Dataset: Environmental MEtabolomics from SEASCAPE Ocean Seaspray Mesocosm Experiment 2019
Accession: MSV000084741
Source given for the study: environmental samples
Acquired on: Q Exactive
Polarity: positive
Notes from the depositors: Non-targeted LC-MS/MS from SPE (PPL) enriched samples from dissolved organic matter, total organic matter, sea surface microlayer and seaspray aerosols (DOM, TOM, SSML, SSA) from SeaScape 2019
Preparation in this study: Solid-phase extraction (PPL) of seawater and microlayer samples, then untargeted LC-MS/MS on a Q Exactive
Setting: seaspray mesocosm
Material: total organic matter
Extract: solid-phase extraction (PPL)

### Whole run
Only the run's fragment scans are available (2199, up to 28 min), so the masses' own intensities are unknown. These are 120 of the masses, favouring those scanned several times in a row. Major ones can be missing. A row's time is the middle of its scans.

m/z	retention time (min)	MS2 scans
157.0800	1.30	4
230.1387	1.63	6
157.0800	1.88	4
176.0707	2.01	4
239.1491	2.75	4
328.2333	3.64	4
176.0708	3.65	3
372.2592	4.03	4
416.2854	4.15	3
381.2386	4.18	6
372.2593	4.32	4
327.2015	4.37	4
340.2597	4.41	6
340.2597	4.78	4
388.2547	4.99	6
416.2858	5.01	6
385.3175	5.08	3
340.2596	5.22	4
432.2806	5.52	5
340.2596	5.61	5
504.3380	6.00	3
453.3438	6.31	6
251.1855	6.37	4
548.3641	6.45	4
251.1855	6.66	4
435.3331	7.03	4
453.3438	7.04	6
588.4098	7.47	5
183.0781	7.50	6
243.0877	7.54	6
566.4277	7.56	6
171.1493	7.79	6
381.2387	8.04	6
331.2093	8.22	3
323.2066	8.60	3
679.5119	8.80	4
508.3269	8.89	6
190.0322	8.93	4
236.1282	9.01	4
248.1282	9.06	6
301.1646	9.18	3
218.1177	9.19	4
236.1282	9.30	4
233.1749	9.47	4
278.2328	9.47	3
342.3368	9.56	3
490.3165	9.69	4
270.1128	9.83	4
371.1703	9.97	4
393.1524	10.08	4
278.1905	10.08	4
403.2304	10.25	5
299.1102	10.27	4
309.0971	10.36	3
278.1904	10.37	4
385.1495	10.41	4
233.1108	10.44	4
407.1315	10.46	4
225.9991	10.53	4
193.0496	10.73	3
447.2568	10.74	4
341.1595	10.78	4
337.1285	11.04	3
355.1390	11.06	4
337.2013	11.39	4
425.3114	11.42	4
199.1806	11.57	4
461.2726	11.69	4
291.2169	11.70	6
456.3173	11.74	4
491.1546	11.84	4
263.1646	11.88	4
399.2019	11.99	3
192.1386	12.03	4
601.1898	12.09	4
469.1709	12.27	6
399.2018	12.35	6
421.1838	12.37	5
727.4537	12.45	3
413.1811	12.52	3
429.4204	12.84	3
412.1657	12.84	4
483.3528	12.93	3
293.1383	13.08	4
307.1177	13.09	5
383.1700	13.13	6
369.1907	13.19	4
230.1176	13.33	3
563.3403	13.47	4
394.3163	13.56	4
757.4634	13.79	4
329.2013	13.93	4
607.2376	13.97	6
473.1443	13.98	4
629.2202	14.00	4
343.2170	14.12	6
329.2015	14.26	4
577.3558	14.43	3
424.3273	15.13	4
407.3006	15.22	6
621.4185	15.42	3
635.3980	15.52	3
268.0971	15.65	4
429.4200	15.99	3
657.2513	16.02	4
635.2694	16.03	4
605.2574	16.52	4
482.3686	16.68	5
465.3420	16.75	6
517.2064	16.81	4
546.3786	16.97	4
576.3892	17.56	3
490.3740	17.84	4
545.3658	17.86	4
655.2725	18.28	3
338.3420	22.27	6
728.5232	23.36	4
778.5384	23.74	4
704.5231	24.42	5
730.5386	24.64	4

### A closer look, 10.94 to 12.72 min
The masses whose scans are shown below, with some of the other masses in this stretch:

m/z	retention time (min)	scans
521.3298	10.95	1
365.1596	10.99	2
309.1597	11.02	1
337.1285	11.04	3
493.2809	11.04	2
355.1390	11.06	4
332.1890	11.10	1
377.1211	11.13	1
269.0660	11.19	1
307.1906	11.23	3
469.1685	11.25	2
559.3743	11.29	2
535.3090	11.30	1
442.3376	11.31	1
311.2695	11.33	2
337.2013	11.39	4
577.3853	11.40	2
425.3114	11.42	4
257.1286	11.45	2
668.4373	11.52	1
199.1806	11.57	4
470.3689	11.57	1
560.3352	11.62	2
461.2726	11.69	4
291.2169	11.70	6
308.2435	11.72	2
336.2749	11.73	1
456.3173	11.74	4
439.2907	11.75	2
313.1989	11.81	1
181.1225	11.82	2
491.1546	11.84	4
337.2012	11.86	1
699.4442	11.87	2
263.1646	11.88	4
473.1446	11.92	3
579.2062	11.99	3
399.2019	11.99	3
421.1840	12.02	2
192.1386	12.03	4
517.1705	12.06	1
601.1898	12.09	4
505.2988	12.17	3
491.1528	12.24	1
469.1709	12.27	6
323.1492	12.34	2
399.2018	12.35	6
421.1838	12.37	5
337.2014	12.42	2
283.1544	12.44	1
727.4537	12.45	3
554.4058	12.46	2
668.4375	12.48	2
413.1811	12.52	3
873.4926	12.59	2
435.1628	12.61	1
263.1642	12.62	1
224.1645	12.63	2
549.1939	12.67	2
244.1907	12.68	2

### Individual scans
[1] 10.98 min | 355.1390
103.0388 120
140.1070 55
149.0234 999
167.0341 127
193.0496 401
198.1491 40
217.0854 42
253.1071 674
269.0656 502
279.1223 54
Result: Likely formula C17H22O8 ([M+H]+, ion C17H23O8+). Likely class: Benzene and substituted derivatives.
Peak formulas, by exact mass: 103.0388: C4H7O3+ | 149.0234: C8H5O3+ | 167.0341: C8H7O4+ | 193.0496: C10H9O4+ | 217.0854: C13H13O3+ | 253.1071: C13H17O5+ | 269.0656: C12H13O7+ loss of C5H10O | 279.1223: C15H19O5+ loss of C2H4O3

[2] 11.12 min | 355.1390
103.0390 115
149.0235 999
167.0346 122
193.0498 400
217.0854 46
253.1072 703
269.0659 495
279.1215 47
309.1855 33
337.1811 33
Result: Likely formula C17H22O8 ([M+H]+, ion C17H23O8+). Likely class: Benzene and substituted derivatives.
Peak formulas, by exact mass: 103.0390: C4H7O3+ | 149.0235: C8H5O3+ | 167.0346: C8H7O4+ | 193.0498: C10H9O4+ | 217.0854: C13H13O3+ | 253.1072: C13H17O5+ | 269.0659: C12H13O7+ loss of C5H10O

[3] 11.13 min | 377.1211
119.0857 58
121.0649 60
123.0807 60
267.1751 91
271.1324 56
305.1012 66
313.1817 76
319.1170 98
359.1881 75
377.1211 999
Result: Comes out with scan 1, and together they fit one molecule, C17H22O8, as [M+H]+ there and [M+Na]+ here. [M+Na]+ of C17H22O8; a weak lead is Fusarenon X, CC(=O)OC1C(O)C2OC3C=C(C)C(=O)C(O)C3(CO)C1(C)C21CO1 or something close to it.
Structure candidates for C17H22O8 [M+Na]+, most likely first: Fusarenon X, CC(=O)OC1C(O)C2OC3C=C(C)C(=O)C(O)C3(CO)C1(C)C21CO1 (0.43) | something else (0.57)
Peak formulas, by exact mass: 119.0857: C9H11+ | 121.0649: C8H9O+ | 123.0807: C8H11O+ | 305.1012: C16H17O6+ | 319.1170: C17H19O6+ | 377.1211: C17H22NaO8+ precursor

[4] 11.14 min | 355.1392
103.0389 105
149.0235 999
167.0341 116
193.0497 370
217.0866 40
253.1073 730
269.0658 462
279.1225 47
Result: Appears at about the same time as scan 3, and together they fit one molecule, C17H22O8, as [M+Na]+ there and [M+H]+ here. The ion is then C17H23O8+.
Peak formulas, by exact mass: 103.0389: C4H7O3+ | 149.0235: C8H5O3+ | 167.0341: C8H7O4+ | 193.0497: C10H9O4+ | 253.1073: C13H17O5+ | 269.0658: C12H13O7+ loss of C5H10O | 279.1225: C15H19O5+ loss of C2H4O3

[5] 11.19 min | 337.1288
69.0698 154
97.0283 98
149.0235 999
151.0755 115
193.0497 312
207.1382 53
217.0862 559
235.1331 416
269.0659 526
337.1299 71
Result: This mass peaks at the same time as that of scan 1, and the two masses fit one molecule, C17H22O8, as [M+H]+ there and [M+H-H2O]+ here. That would make the ion C17H21O7+.
Peak formulas, by exact mass: 69.0698: C5H9+ | 97.0283: C5H5O2+ | 149.0235: C8H5O3+ | 151.0755: C9H11O2+ | 193.0497: C10H9O4+ | 207.1382: C13H19O2+ | 217.0862: C13H13O3+ | 235.1331: C14H19O3+ | 269.0659: C12H13O7+ loss of C5H8 | 337.1299: C17H21O7+ precursor

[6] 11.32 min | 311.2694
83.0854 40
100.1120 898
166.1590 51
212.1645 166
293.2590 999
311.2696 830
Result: Tentatively 1,8-diazacycloicosane-9,20-dione, O=C1CCCCCCCCCCC(=O)NCCCCCCN1 (C18H34N2O2, [M+H]+).
Structure candidates for C18H34N2O2 [M+H]+, most likely first: 1,8-diazacycloicosane-9,20-dione, O=C1CCCCCCCCCCC(=O)NCCCCCCN1 (0.52) | something else (0.48)
Peak formulas, by exact mass: 100.1120: C6H14N+ | 166.1590: C11H20N+ | 212.1645: C12H22NO2+ loss of C6H13N | 293.2590: C18H33N2O+ loss of H2O | 311.2696: C18H35N2O2+ precursor

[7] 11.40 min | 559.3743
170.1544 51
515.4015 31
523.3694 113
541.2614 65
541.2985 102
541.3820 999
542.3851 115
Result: Ion formula probably C32H51N2O6+. A better scan would help confirm this.

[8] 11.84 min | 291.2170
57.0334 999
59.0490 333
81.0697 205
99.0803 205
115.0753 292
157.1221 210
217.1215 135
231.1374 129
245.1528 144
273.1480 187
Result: [M+H]+ of C15H30O5; a weak lead is C=CCOCC(C)OCC(C)OCC(C)OCC(C)O or something close to it.
Structure candidates for C15H30O5 [M+H]+, most likely first: C=CCOCC(C)OCC(C)OCC(C)OCC(C)O (0.37) | 2-[2-[2-(2-prop-2-enoxypropoxy)propoxy]propoxy]propan-1-ol, C=CCOC(C)COC(C)COC(C)COC(C)CO (0.12) | something else (0.51)
Peak formulas, by exact mass: 57.0334: C3H5O+ | 59.0490: C3H7O+ | 81.0697: C6H9+ | 99.0803: C6H11O+ | 115.0753: C6H11O2+ | 157.1221: C9H17O2+

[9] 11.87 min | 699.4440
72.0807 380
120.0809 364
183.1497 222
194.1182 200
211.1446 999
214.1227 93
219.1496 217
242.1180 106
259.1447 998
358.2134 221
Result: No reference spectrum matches. Ranked ion formulas (unconfirmed): C36H63N2O11+, score 0.12. By mass alone: 120.0809 C8H10N+, 72.0807 C4H10N+. Commonly read as 120.0809 (phenylalanine immonium), though other structures fit.

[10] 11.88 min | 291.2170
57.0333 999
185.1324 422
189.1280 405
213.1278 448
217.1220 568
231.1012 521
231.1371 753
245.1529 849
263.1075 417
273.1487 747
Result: Ion formula probably C15H31O5+.

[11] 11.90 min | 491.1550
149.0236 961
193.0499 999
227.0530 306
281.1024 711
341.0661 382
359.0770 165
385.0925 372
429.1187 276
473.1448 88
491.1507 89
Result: [M+H]+ of C24H26O11; a weak lead is O=C(OCCO)c1ccc(C(=O)OCCOC(=O)c2ccc(C(=O)OCCOCCO)cc2)cc1 or something close to it. Likely class: Carboxylic acids and derivatives. A better scan would help confirm this.
Structure candidates for C24H26O11 [M+H]+, most likely first: O=C(OCCO)c1ccc(C(=O)OCCOC(=O)c2ccc(C(=O)OCCOCCO)cc2)cc1 (0.22) | something else (0.78)
Peak formulas, by exact mass: 149.0236: C8H5O3+ | 193.0499: C10H9O4+ | 281.1024: C14H17O6+ | 341.0661: C18H13O7+ | 359.0770: C18H15O8+ | 385.0925: C20H17O8+ | 429.1187: C22H21O9+ loss of C2H6O2 | 473.1448: C24H25O10+ loss of H2O | 491.1507: C24H27O11+ precursor

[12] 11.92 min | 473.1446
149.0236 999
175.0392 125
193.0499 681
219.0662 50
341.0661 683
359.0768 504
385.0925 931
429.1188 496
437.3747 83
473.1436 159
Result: [M+H]+ of C24H24O10; a weak lead is O=C1OCCOCCOC(=O)c2cccc(c2)C(=O)OCCOCCOC(=O)c2cccc1c2 or something close to it. Likely class: Carboxylic acids and derivatives.
Peak formulas, by exact mass: 149.0236: C8H5O3+ | 175.0392: C10H7O3+ | 193.0499: C10H9O4+ | 341.0661: C18H13O7+ | 359.0768: C18H15O8+ | 385.0925: C20H17O8+ loss of C4H8O2 | 429.1188: C22H21O9+ loss of C2H4O | 473.1436: C24H25O10+ precursor

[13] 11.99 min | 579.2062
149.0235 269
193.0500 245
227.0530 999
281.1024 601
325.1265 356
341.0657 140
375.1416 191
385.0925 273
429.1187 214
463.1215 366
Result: Likely formula C26H36O13 ([M+Na]+, ion C26H36NaO13+). A better scan would help confirm this.
Peak formulas, by exact mass: 149.0235: C8H5O3+ | 193.0500: C10H9O4+ | 227.0530: C8H12NaO6+ | 281.1024: C14H17O6+ | 325.1265: C14H22NaO7+ | 375.1416: C18H24NaO7+ | 463.1215: C20H24NaO11+

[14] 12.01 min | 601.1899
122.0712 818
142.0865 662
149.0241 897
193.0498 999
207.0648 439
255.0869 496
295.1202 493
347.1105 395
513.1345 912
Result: Ion formula probably C28H34NaO13+. A better scan would help confirm this.
Peak formulas, by exact mass: 149.0241: C8H5O3+ | 193.0498: C10H9O4+ | 207.0648: C11H11O4+ | 255.0869: C12H15O6+ | 347.1105: C16H20NaO7+

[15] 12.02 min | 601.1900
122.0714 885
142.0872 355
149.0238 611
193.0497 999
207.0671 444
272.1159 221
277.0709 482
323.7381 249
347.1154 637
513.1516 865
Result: Ion formula probably C28H34NaO13+. A better scan would help confirm this.

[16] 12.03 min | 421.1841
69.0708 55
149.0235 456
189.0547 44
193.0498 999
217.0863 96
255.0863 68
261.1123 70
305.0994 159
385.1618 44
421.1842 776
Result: Likely formula C20H30O8 ([M+Na]+, ion C20H30NaO8+). Likely class: Benzene and substituted derivatives.
Structure candidates for C20H30O8 [M+Na]+, most likely first: bis[2-(2-ethoxyethoxy)ethyl] benzene-1,2-dicarboxylate, CCOCCOCCOC(=O)c1ccccc1C(=O)OCCOCCOCC (0.16) | bis[2-(2-ethoxyethoxy)ethyl] benzene-1,3-dicarboxylate, CCOCCOCCOC(=O)c1cccc(C(=O)OCCOCCOCC)c1 (0.09) | bis[2-(2-ethoxyethoxy)ethyl] benzene-1,4-dicarboxylate, CCOCCOCCOC(=O)c1ccc(C(=O)OCCOCCOCC)cc1 (0.08) | bis[1-(1-ethoxyethoxy)ethyl] benzene-1,4-dicarboxylate, CCOC(C)OC(C)OC(=O)c1ccc(C(=O)OC(C)OC(C)OCC)cc1 (0.05) | bis[2,2-bis(hydroxymethyl)butyl] benzene-1,4-dicarboxylate, CCC(CO)(CO)COC(=O)c1ccc(C(=O)OCC(CC)(CO)CO)cc1 (0.04) | something else (0.58)
Peak formulas, by exact mass: 69.0708: C5H9+ | 149.0235: C8H5O3+ | 189.0547: C11H9O3+ | 193.0498: C10H9O4+ | 217.0863: C13H13O3+ | 255.0863: C12H15O6+ | 261.1123: C15H17O4+ | 305.0994: C14H18NaO6+ | 421.1842: C20H30NaO8+ precursor

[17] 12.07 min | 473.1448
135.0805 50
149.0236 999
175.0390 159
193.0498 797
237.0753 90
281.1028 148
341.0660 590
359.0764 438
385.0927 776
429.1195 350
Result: [M+H]+ of C24H24O10; a weak lead is O=C1OCCOCCOC(=O)c2cccc(c2)C(=O)OCCOCCOC(=O)c2cccc1c2 or something close to it. Likely class: Carboxylic acids and derivatives.
Peak formulas, by exact mass: 135.0805: C9H11O+ | 149.0236: C8H5O3+ | 175.0390: C10H7O3+ | 193.0498: C10H9O4+ | 237.0753: C12H13O5+ | 281.1028: C14H17O6+ | 341.0660: C18H13O7+ | 359.0764: C18H15O8+ | 385.0927: C20H17O8+ loss of C4H8O2

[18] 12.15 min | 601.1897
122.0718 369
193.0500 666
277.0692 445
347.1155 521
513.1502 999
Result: Ion formula C28H34NaO13+; adduct and structure open. A better scan would help confirm this.

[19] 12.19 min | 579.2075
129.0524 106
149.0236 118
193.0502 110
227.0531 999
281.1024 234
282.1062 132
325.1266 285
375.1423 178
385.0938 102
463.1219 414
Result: Ion formula C28H35O13+; adduct and structure open. This ion alone may not settle the call.

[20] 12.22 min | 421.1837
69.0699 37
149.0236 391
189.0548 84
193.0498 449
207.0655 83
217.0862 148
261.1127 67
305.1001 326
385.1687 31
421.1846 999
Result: Likely formula C20H30O8 ([M+Na]+, ion C20H30NaO8+). Likely class: Benzene and substituted derivatives.
Structure candidates for C20H30O8 [M+Na]+, most likely first: bis[2-(2-ethoxyethoxy)ethyl] benzene-1,2-dicarboxylate, CCOCCOCCOC(=O)c1ccccc1C(=O)OCCOCCOCC (0.16) | bis[2-(2-ethoxyethoxy)ethyl] benzene-1,3-dicarboxylate, CCOCCOCCOC(=O)c1cccc(C(=O)OCCOCCOCC)c1 (0.09) | bis[2-(2-ethoxyethoxy)ethyl] benzene-1,4-dicarboxylate, CCOCCOCCOC(=O)c1ccc(C(=O)OCCOCCOCC)cc1 (0.08) | bis[1-(1-ethoxyethoxy)ethyl] benzene-1,4-dicarboxylate, CCOC(C)OC(C)OC(=O)c1ccc(C(=O)OC(C)OC(C)OCC)cc1 (0.05) | bis[2,2-bis(hydroxymethyl)butyl] benzene-1,4-dicarboxylate, CCC(CO)(CO)COC(=O)c1ccc(C(=O)OCC(CC)(CO)CO)cc1 (0.04) | something else (0.58)
Peak formulas, by exact mass: 69.0699: C5H9+ | 149.0236: C8H5O3+ | 189.0548: C11H9O3+ | 193.0498: C10H9O4+ | 207.0655: C11H11O4+ | 217.0862: C13H13O3+ | 261.1127: C15H17O4+ | 305.1001: C14H18NaO6+ | 421.1846: C20H30NaO8+ precursor

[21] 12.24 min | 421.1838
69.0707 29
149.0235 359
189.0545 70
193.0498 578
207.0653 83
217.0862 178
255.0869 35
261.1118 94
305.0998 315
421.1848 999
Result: Likely formula C20H30O8 ([M+Na]+, ion C20H30NaO8+). Likely class: Benzene and substituted derivatives.
Structure candidates for C20H30O8 [M+Na]+, most likely first: bis[2-(2-ethoxyethoxy)ethyl] benzene-1,2-dicarboxylate, CCOCCOCCOC(=O)c1ccccc1C(=O)OCCOCCOCC (0.17) | bis[2-(2-ethoxyethoxy)ethyl] benzene-1,3-dicarboxylate, CCOCCOCCOC(=O)c1cccc(C(=O)OCCOCCOCC)c1 (0.09) | bis[2-(2-ethoxyethoxy)ethyl] benzene-1,4-dicarboxylate, CCOCCOCCOC(=O)c1ccc(C(=O)OCCOCCOCC)cc1 (0.08) | bis[1-(1-ethoxyethoxy)ethyl] benzene-1,4-dicarboxylate, CCOC(C)OC(C)OC(=O)c1ccc(C(=O)OC(C)OC(C)OCC)cc1 (0.05) | bis[2,2-bis(hydroxymethyl)butyl] benzene-1,4-dicarboxylate, CCC(CO)(CO)COC(=O)c1ccc(C(=O)OCC(CC)(CO)CO)cc1 (0.04) | something else (0.57)
Peak formulas, by exact mass: 69.0707: C5H9+ | 149.0235: C8H5O3+ | 189.0545: C11H9O3+ | 193.0498: C10H9O4+ | 207.0653: C11H11O4+ | 217.0862: C13H13O3+ | 255.0869: C12H15O6+ | 261.1118: C15H17O4+ | 305.0998: C14H18NaO6+ | 421.1848: C20H30NaO8+ precursor

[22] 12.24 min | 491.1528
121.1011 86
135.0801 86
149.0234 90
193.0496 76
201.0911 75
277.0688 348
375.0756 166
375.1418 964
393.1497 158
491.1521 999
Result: Likely formula C22H28O11 ([M+Na]+, ion C22H28NaO11+).
Peak formulas, by exact mass: 121.1011: C9H13+ | 135.0801: C9H11O+ | 149.0234: C8H5O3+ | 193.0496: C10H9O4+ | 201.0911: C13H13O2+ | 277.0688: C12H14NaO6+ | 375.1418: C18H24NaO7+ | 491.1521: C22H28NaO11+ precursor

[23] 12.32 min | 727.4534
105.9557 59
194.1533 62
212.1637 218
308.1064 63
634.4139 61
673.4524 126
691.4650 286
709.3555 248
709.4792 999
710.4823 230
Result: Ion formula probably C41H63N2O9+. A better scan would help confirm this.

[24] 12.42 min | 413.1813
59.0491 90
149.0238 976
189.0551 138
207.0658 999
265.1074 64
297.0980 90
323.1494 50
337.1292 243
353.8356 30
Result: Likely formula C20H28O9 ([M+H]+, ion C20H29O9+). Likely class: Benzene and substituted derivatives.
Peak formulas, by exact mass: 59.0491: C3H7O+ | 149.0238: C8H5O3+ | 189.0551: C11H9O3+ | 207.0658: C11H11O4+ | 265.1074: C14H17O5+ | 323.1494: C17H23O6+ loss of C3H6O3 | 337.1292: C17H21O7+ loss of C3H8O2

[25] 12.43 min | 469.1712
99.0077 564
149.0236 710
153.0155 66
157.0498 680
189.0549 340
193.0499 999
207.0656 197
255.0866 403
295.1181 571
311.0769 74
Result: Elutes with scan 22, and the two masses fit one molecule, C22H28O11, as [M+Na]+ there and [M+H]+ here. The ion is then C22H29O11+.
Peak formulas, by exact mass: 99.0077: C4H3O3+ | 149.0236: C8H5O3+ | 157.0498: C7H9O4+ | 189.0549: C11H9O3+ | 193.0499: C10H9O4+ | 207.0656: C11H11O4+ | 255.0866: C12H15O6+ | 295.1181: C15H19O6+ | 311.0769: C14H15O8+

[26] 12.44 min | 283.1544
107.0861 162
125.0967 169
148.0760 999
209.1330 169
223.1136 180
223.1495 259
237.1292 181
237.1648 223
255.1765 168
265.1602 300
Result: Ion formula C15H23O5+; adduct and structure open. A better scan would help confirm this.

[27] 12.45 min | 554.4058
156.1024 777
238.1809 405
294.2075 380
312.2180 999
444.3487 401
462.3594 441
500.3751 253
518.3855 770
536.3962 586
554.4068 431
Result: Ion formula C31H56NO7+; adduct and structure open.

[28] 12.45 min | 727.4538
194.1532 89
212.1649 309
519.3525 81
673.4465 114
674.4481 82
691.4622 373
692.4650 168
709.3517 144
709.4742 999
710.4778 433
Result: Ion formula probably C41H63N2O9+. A better scan would help confirm this.

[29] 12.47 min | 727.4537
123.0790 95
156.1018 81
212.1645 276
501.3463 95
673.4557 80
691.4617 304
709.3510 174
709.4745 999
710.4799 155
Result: Ion formula probably C41H63N2O9+. A better scan would help confirm this.

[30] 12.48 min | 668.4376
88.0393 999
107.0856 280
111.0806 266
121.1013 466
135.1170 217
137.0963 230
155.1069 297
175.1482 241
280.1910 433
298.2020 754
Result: Ion formula probably C36H62NO10+.
Peak formulas, by exact mass: 88.0393: C3H6NO2+ | 107.0856: C8H11+ | 111.0806: C7H11O+ | 121.1013: C9H13+ | 135.1170: C10H15+ | 137.0963: C9H13O+ | 155.1069: C9H15O2+ | 175.1482: C13H19+ | 280.1910: C16H26NO3+ | 298.2020: C16H28NO4+

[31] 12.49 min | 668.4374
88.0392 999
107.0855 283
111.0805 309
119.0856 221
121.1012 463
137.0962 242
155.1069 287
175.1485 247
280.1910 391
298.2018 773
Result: Ion formula probably C36H62NO10+.
Peak formulas, by exact mass: 88.0392: C3H6NO2+ | 107.0855: C8H11+ | 111.0805: C7H11O+ | 119.0856: C9H11+ | 121.1012: C9H13+ | 137.0962: C9H13O+ | 155.1069: C9H15O2+ | 175.1485: C13H19+ | 280.1910: C16H26NO3+ | 298.2018: C16H28NO4+

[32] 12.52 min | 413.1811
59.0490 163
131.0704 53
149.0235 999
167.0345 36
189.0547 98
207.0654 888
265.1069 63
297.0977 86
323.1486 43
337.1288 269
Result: Likely formula C20H28O9 ([M+H]+, ion C20H29O9+). Likely class: Benzene and substituted derivatives.
Peak formulas, by exact mass: 59.0490: C3H7O+ | 131.0704: C6H11O3+ | 149.0235: C8H5O3+ | 189.0547: C11H9O3+ | 207.0654: C11H11O4+ | 265.1069: C14H17O5+ | 297.0977: C14H17O7+ | 323.1486: C17H23O6+ loss of C3H6O3 | 337.1288: C17H21O7+ loss of C3H8O2

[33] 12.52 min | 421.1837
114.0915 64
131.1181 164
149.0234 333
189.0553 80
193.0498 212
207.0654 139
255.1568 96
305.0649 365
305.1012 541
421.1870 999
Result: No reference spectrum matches. No confident formula. By mass alone: 131.1181 C6H15N2O+, 114.0915 C6H12NO+.

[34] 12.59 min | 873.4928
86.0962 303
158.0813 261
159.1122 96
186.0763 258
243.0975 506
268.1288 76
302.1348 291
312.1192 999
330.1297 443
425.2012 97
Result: Ion formula probably C39H69N8O14+.
Peak formulas, by exact mass: 86.0962: C5H12N+ | 158.0813: C7H12NO3+ | 159.1122: C7H15N2O2+ | 186.0763: C8H12NO4+ | 243.0975: C10H15N2O5+ | 268.1288: C12H18N3O4+ | 302.1348: C12H20N3O6+ | 312.1192: C13H18N3O6+ | 330.1297: C13H20N3O7+

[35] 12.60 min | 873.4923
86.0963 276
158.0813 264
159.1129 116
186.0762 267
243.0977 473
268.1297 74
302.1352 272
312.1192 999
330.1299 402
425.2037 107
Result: Ion formula probably C39H69N8O14+.
Peak formulas, by exact mass: 86.0963: C5H12N+ | 158.0813: C7H12NO3+ | 159.1129: C7H15N2O2+ | 186.0762: C8H12NO4+ | 243.0977: C10H15N2O5+ | 312.1192: C13H18N3O6+

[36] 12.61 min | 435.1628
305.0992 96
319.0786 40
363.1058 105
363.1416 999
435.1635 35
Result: Likely formula C20H28O9 ([M+Na]+, ion C20H28NaO9+). Likely class: Benzene and substituted derivatives.
Peak formulas, by exact mass: 305.0992: C14H18NaO6+ | 319.0786: C14H16NaO7+ | 363.1058: C16H20NaO8+ loss of C4H8O | 363.1416: C17H24NaO7+ loss of C3H4O2 | 435.1635: C20H28NaO9+ precursor

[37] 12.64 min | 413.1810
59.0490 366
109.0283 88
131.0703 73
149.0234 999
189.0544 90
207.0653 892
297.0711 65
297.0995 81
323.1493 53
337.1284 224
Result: Likely formula C20H28O9 ([M+H]+, ion C20H29O9+). Likely class: Benzene and substituted derivatives.
Peak formulas, by exact mass: 59.0490: C3H7O+ | 109.0283: C6H5O2+ | 131.0703: C6H11O3+ | 149.0234: C8H5O3+ | 189.0544: C11H9O3+ | 207.0653: C11H11O4+ | 323.1493: C17H23O6+ loss of C3H6O3 | 337.1284: C17H21O7+ loss of C3H8O2

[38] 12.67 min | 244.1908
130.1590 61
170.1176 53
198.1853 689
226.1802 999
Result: Tentatively 5-(dibutylamino)-5-oxopentanoic acid, CCCCN(CCCC)C(=O)CCCC(=O)O (C13H25NO3, [M+H]+). Likely class: Fatty Acyls.
Structure candidates for C13H25NO3 [M+H]+, most likely first: 5-(dibutylamino)-5-oxopentanoic acid, CCCCN(CCCC)C(=O)CCCC(=O)O (0.52) | 5-[bis(2-methylpropyl)amino]-5-oxopentanoic acid, CC(C)CN(CC(C)C)C(=O)CCCC(=O)O (0.05) | something else (0.43)
Peak formulas, by exact mass: 130.1590: C8H20N+ | 170.1176: C9H16NO2+ loss of C4H10O | 198.1853: C12H24NO+ loss of CH2O2 | 226.1802: C13H24NO2+ loss of H2O

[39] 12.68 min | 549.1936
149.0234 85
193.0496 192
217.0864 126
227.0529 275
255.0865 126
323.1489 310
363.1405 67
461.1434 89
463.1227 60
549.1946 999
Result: Likely formula C25H34O12 ([M+Na]+, ion C25H34NaO12+).
Peak formulas, by exact mass: 149.0234: C8H5O3+ | 193.0496: C10H9O4+ | 217.0864: C13H13O3+ | 227.0529: C8H12NaO6+ | 255.0865: C12H15O6+ | 323.1489: C17H23O6+ | 363.1405: C17H24NaO7+ | 461.1434: C23H25O10+ | 549.1946: C25H34NaO12+ precursor

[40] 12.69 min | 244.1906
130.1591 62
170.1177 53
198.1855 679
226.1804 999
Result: Tentatively 5-(dibutylamino)-5-oxopentanoic acid, CCCCN(CCCC)C(=O)CCCC(=O)O (C13H25NO3, [M+H]+). Likely class: Fatty Acyls.
Structure candidates for C13H25NO3 [M+H]+, most likely first: 5-(dibutylamino)-5-oxopentanoic acid, CCCCN(CCCC)C(=O)CCCC(=O)O (0.52) | 5-[bis(2-methylpropyl)amino]-5-oxopentanoic acid, CC(C)CN(CC(C)C)C(=O)CCCC(=O)O (0.05) | something else (0.43)
Peak formulas, by exact mass: 130.1591: C8H20N+ | 170.1177: C9H16NO2+ loss of C4H10O | 198.1855: C12H24NO+ loss of CH2O2 | 226.1804: C13H24NO2+ loss of H2O

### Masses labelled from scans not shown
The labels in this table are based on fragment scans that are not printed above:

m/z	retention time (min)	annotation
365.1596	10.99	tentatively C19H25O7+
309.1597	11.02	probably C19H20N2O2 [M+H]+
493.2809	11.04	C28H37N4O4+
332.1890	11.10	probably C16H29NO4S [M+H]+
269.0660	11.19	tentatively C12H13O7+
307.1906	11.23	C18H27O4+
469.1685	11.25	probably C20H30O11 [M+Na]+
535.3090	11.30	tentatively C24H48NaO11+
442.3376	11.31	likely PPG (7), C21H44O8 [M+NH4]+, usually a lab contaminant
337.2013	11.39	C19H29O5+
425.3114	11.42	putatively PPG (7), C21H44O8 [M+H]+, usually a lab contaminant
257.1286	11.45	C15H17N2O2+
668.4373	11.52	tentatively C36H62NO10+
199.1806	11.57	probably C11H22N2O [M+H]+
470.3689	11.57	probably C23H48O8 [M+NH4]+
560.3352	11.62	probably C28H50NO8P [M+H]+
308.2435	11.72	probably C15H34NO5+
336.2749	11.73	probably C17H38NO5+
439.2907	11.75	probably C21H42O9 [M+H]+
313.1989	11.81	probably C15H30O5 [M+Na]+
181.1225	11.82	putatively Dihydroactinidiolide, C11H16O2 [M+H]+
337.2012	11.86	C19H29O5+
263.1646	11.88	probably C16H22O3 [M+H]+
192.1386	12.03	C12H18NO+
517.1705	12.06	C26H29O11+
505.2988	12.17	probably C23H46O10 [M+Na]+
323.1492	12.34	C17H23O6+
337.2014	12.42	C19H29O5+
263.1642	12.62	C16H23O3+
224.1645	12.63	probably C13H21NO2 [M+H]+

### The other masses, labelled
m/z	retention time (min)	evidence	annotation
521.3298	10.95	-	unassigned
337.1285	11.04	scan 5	probably C17H20O7 [M+H]+
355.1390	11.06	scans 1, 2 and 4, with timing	probably [M+H]+ of the molecule that gives 377.1211 (tentatively Fusarenon X or an isomer)
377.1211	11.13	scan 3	tentatively Fusarenon X or an isomer, C17H22O8 [M+Na]+
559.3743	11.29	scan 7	tentatively C32H51N2O6+
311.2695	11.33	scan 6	tentatively 1,8-diazacycloicosane-9,20-dione, C18H34N2O2 [M+H]+, usually a lab contaminant
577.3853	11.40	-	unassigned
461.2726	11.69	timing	probably [M+Na]+ of the molecule that gives 439.2907 (C21H42O9)
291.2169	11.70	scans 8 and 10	tentatively C=CCOCC(C)OCC(C)OCC(C)OCC(C)O or an isomer, C15H30O5 [M+H]+, usually a lab contaminant
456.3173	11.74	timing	probably [M+NH4]+ of the molecule that gives 439.2907 (C21H42O9)
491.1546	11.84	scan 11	tentatively O=C(OCCO)c1ccc(C(=O)OCCOC(=O)c2ccc(C(=O)OCCOCCO)cc2)cc1 or an isomer, C24H26O11 [M+H]+, usually a lab contaminant
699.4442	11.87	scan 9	unassigned
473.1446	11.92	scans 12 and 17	tentatively O=C1OCCOCCOC(=O)c2cccc(c2)C(=O)OCCOCCOC(=O)c2cccc1c2 or an isomer, C24H24O10 [M+H]+, usually a lab contaminant
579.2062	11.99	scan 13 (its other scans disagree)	probably C26H36O13 [M+Na]+
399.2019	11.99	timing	probably [M+H]+ of the molecule that gives 421.1840 (C20H30O8)
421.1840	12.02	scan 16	probably C20H30O8 [M+Na]+
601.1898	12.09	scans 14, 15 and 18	tentatively C28H34NaO13+
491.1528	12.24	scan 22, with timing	probably [M+Na]+ of the molecule that gives 469.1709 (C22H28O11)
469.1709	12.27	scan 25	probably C22H28O11 [M+H]+
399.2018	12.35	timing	probably [M+H]+ of the molecule that gives 421.1838 (C20H30O8)
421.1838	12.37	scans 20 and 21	probably C20H30O8 [M+Na]+
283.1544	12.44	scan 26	probably C15H23O5+
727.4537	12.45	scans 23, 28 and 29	tentatively C41H63N2O9+
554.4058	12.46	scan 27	probably C31H56NO7+
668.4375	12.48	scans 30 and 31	tentatively C36H62NO10+
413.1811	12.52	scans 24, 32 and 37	probably C20H28O9 [M+H]+
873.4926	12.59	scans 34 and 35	tentatively C39H69N8O14+
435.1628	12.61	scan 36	probably C20H28O9 [M+Na]+
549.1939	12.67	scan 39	probably C25H34O12 [M+Na]+
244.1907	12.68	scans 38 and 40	tentatively 5-(dibutylamino)-5-oxopentanoic acid, C13H25NO3 [M+H]+

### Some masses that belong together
- At 11.13 min, 2 masses probably come from one molecule, tentatively Fusarenon X or an isomer (C17H22O8): 377.1211 [M+Na]+ and 355.1390 [M+H]+.
- At 11.75 min, 3 masses probably come from one molecule, C21H42O9: 439.2907 [M+H]+, 461.2726 [M+Na]+ and 456.3173 [M+NH4]+.
- At 12.02 min, 2 masses probably come from one molecule, C20H30O8: 421.1840 [M+Na]+ and 399.2019 [M+H]+.
- At 12.27 min, 2 masses probably come from one molecule, C22H28O11: 469.1709 [M+H]+ and 491.1528 [M+Na]+.
- At 12.37 min, 2 masses probably come from one molecule, C20H30O8: 421.1838 [M+Na]+ and 399.2018 [M+H]+.